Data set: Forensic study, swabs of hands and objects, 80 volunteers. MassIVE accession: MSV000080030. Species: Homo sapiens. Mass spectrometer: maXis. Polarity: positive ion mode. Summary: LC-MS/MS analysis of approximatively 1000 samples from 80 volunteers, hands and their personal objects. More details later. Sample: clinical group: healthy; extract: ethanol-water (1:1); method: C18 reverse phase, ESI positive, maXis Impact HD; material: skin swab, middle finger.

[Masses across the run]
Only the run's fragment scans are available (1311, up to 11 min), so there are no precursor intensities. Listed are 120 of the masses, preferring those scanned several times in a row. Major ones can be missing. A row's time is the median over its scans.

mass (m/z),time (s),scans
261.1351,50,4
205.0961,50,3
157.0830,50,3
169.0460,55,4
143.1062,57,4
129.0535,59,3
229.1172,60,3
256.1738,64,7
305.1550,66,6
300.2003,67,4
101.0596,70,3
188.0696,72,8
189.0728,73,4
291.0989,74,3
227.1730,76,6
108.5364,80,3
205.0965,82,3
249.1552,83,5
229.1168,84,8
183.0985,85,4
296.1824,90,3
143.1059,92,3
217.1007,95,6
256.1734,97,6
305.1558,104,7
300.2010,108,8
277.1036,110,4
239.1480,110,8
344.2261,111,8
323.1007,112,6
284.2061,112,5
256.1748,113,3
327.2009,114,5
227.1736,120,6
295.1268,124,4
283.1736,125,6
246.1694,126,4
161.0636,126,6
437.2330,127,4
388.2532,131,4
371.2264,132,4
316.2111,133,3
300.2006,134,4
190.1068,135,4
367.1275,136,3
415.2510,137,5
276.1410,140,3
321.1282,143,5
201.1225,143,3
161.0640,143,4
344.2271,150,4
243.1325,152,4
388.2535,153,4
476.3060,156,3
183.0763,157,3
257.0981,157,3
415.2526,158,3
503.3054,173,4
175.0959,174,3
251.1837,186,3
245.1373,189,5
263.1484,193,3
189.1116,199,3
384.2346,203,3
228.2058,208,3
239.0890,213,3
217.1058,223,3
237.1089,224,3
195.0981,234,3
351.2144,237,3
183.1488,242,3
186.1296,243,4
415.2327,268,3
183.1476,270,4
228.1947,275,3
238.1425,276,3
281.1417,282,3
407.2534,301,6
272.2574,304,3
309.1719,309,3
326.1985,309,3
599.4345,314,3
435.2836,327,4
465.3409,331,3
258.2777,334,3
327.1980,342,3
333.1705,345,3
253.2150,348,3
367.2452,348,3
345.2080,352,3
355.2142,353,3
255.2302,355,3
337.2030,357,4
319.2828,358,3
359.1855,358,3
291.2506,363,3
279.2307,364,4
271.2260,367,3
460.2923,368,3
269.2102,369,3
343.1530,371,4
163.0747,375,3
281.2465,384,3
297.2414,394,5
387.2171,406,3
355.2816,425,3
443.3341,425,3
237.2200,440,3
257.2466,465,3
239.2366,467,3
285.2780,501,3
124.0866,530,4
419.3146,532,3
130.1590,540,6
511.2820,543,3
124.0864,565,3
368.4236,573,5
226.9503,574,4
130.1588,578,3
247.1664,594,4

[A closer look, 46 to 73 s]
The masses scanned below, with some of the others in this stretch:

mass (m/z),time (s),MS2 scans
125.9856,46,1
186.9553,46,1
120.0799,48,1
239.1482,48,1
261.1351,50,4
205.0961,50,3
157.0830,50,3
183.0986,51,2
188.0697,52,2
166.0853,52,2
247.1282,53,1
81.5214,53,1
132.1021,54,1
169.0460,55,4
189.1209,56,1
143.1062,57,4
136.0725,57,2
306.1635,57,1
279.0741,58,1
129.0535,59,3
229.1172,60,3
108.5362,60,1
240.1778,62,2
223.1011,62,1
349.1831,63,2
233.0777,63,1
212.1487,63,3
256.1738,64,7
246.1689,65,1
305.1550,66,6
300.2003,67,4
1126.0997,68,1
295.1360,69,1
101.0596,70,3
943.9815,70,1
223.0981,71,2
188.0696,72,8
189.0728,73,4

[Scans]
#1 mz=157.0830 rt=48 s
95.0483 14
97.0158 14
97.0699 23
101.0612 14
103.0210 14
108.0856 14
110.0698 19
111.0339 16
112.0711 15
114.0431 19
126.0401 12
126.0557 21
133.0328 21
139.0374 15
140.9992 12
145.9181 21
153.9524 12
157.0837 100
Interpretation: Precursor loses CH5N to 126.0401. Formula: undetermined. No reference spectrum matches.

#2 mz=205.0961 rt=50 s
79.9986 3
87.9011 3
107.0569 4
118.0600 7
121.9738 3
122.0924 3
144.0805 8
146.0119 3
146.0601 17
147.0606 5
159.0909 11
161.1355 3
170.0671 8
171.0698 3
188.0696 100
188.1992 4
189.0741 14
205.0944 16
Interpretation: Likely Tryptophan, NC(Cc1c[nH]c2ccccc12)C(=O)O (C11H12N2O2, [M+H]+). Likely class: Indoles and derivatives. A better scan would help confirm this.
Annotated peaks:
144.0805: C10H10N+ loss of CH3NO2
146.0601: C9H8NO+ loss of C2H5NO
159.0909: C10H11N2+ tryptophan immonium
188.0696: C11H10NO2+ loss of NH3
205.0944: C11H13N2O2+ (precursor)
Chance of each structure for C11H12N2O2 [M+H]+:
Tryptophan, NC(Cc1c[nH]c2ccccc12)C(=O)O (0.87)
not listed (0.13)

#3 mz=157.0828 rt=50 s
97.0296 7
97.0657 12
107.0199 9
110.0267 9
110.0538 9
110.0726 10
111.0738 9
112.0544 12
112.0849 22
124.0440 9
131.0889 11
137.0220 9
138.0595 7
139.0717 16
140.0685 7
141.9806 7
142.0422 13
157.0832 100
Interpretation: Best ion formula, uncertain: C6H14NaO3+.

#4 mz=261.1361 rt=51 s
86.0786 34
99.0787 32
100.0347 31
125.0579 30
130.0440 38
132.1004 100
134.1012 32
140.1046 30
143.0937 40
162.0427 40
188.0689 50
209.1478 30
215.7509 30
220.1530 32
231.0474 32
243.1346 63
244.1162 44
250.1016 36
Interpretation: Formula: undetermined. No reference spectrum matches.

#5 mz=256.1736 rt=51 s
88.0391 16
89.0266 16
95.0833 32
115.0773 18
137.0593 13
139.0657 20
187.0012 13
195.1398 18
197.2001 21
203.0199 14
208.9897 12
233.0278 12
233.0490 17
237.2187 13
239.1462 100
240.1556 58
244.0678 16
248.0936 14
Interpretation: Precursor loses NH3 to 239.1462. Formula: undetermined. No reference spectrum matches.

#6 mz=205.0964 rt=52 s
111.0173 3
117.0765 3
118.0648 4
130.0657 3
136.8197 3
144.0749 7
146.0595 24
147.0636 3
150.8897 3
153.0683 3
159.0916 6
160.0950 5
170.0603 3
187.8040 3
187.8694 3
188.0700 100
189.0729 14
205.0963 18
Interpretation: Likely Tryptophan, NC(Cc1c[nH]c2ccccc12)C(=O)O (C11H12N2O2, [M+H]+). Likely class: Indoles and derivatives. A better scan would help confirm this.
Annotated peaks:
118.0648: C8H8N+ loss of C3H5NO2
146.0595: C9H8NO+ loss of C2H5NO
159.0916: C10H11N2+ tryptophan immonium
188.0700: C11H10NO2+ loss of NH3
205.0963: C11H13N2O2+ (precursor)
Chance of each structure for C11H12N2O2 [M+H]+:
Tryptophan, NC(Cc1c[nH]c2ccccc12)C(=O)O (0.87)
not listed (0.13)

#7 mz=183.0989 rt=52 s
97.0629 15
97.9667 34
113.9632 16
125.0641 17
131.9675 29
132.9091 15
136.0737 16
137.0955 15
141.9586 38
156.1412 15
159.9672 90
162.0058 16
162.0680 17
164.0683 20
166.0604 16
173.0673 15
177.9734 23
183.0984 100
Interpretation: Formula: undetermined. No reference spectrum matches.

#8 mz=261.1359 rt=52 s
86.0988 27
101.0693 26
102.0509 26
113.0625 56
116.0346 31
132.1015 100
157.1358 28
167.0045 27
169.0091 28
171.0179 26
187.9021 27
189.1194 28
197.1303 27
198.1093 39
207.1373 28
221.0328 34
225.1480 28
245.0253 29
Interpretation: Formula: undetermined. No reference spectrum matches.

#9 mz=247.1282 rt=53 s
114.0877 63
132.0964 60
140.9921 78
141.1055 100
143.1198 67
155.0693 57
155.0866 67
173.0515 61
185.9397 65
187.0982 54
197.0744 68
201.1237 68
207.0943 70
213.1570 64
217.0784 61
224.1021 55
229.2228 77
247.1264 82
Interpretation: Precursor loses CH2O2 to 201.1237. Formula: undetermined. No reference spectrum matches.

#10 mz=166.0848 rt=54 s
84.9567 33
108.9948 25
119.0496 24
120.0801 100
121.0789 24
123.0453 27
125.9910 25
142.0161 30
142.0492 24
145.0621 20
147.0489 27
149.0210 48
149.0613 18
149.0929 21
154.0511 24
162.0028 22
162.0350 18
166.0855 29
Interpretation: Ion C9H12NO2+, likely [M+H]+ of C9H11NO2; structure open. Much of the strong signal is not assigned to this ion.

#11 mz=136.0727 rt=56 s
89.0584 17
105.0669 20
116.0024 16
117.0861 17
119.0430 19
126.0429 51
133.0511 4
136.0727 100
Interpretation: Ion formula C6H11NNaO+; adduct and structure open. Another ion of the same compound would help confirm this.

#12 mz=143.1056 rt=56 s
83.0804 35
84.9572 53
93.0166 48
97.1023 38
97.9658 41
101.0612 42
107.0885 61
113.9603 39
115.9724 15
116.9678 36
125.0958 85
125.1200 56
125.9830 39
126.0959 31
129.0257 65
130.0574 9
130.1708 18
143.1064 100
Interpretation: Ion formula C8H15O2+; adduct and structure open. Much of the strong signal is not assigned to this ion.

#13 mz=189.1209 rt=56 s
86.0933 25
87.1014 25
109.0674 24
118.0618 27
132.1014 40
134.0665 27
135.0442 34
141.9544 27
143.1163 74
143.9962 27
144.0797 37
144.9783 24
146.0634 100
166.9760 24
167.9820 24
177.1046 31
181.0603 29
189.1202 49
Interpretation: Precursor loses CH2O2 to 143.1163. Formula: undetermined. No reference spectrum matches.

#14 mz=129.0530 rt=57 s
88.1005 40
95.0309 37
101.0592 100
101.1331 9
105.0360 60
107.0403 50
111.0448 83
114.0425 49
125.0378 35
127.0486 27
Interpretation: Precursor loses CO to 101.0592. Formula: undetermined. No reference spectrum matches.

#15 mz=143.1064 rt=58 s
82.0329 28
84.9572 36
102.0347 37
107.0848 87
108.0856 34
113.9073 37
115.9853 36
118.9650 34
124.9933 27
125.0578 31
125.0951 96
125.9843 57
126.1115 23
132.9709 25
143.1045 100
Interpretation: Precursor loses H2O to 125.0951, 2 H2O to 107.0848. Formula: undetermined. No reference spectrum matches.

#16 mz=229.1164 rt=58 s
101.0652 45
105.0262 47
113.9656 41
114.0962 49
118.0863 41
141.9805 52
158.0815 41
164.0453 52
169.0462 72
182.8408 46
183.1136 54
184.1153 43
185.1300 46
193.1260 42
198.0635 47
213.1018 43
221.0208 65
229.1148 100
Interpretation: Fragments with one fitting formula: 118.0863 C5H12NO2+. Formula: undetermined. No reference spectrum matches.

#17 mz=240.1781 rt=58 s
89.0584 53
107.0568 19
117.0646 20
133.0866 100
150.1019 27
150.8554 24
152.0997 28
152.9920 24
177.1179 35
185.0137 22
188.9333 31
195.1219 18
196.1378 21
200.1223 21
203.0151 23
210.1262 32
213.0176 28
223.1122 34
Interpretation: Best ion formula, uncertain: C10H26NO5+. This spectrum alone may not be enough to confirm it. Much of the strong signal is not assigned to this ion.

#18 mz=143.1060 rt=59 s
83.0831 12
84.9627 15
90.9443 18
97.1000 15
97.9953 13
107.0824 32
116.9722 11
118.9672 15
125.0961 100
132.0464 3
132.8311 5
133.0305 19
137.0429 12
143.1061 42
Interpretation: Ion formula C8H15O2+; adduct and structure open. A better scan would help confirm this.

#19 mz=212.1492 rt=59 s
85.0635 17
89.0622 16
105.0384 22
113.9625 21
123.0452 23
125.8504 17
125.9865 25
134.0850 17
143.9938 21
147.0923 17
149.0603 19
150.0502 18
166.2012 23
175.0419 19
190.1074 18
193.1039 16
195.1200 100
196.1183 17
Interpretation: Best ion formula, uncertain: C8H22NO5+. A better scan would help confirm this. Much of the strong signal is not assigned to this ion.

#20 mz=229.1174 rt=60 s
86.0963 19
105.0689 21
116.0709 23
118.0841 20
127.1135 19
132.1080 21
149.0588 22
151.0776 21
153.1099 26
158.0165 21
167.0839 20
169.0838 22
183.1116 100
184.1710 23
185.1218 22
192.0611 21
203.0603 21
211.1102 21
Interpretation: Precursor loses CH2O2 to 183.1116. Tentative formulas, best first: C10H17N2O4+ 0.59. The first would be C10H16N2O4 as [M+H]+. If C10H17N2O4+: fragments: 183.1116 C9H15N2O2+, 149.0588 C9H9O2+, 116.0709 C5H10NO2+, 105.0689 C8H9+, 86.0963 C5H12N+. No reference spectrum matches.

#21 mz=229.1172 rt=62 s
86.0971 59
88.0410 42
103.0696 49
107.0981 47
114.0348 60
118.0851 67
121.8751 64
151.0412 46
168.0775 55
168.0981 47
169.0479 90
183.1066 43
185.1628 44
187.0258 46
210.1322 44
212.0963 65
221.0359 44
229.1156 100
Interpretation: Fragments with one fitting formula: 118.0851 C5H12NO2+, 86.0971 C5H12N+. Possible markers: 86.0971 (leucine or isoleucine immonium). Formula: undetermined. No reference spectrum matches.

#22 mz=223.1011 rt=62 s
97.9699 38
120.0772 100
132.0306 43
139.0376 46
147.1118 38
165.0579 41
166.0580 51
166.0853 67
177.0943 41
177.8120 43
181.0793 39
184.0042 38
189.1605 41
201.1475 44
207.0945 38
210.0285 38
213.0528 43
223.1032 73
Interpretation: Formula: undetermined. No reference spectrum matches.

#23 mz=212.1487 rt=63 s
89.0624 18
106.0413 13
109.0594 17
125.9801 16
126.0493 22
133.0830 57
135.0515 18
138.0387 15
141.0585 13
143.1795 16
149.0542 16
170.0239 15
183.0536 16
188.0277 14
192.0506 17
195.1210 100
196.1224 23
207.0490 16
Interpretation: Best ion formula, uncertain: C8H22NO5+. A better scan would help confirm this. Much of the strong signal is not assigned to this ion.

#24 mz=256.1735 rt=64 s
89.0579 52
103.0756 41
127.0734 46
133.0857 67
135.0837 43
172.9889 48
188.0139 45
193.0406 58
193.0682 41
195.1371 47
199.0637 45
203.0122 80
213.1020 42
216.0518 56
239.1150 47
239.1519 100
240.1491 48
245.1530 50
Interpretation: Formula: undetermined. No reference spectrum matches.

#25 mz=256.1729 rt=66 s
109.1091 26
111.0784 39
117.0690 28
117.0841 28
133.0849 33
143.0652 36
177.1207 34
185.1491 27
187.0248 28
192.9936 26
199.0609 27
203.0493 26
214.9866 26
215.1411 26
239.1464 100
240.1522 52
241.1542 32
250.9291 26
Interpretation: Precursor loses NH3 to 239.1464. Formula: undetermined. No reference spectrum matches.

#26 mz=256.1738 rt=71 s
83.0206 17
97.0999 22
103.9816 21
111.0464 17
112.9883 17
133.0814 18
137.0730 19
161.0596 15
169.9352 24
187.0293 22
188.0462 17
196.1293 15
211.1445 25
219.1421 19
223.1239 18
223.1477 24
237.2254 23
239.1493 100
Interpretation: Formula: undetermined. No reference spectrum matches.

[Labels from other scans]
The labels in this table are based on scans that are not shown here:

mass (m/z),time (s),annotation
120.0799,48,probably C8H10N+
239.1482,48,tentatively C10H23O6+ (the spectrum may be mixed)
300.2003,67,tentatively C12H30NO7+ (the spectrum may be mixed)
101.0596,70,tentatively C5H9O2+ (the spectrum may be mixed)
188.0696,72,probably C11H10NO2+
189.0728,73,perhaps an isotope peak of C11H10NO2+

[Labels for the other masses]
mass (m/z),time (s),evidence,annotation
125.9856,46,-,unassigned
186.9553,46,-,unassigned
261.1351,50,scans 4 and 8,unassigned
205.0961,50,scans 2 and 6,"likely Tryptophan, C11H12N2O2 [M+H]+"
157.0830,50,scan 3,tentatively C6H14NaO3+
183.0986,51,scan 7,unassigned
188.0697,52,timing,probably [M+H-NH3]+ of the molecule that gives 205.0961 (likely Tryptophan)
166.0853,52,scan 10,probably C9H11NO2 [M+H]+ (the spectrum may be mixed)
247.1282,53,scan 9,unassigned
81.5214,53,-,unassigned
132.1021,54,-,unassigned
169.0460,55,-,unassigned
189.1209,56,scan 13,unassigned
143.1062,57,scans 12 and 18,probably C8H15O2+ (the spectrum may be mixed)
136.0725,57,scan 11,probably C6H11NNaO+
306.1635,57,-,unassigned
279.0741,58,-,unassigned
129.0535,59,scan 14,unassigned
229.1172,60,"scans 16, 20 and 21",unassigned
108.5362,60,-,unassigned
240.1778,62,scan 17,tentatively C10H26NO5+ (the spectrum may be mixed)
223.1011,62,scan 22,unassigned
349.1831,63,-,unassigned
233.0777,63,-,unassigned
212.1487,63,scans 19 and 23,tentatively C8H22NO5+ (the spectrum may be mixed)
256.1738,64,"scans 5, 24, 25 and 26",unassigned
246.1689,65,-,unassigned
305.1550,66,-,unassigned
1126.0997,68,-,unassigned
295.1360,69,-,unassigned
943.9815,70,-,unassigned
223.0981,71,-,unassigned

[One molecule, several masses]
- At 50 s, 2 masses probably come from one molecule, likely Tryptophan (C11H12N2O2): 205.0961 [M+H]+ and 188.0697 [M+H-NH3]+.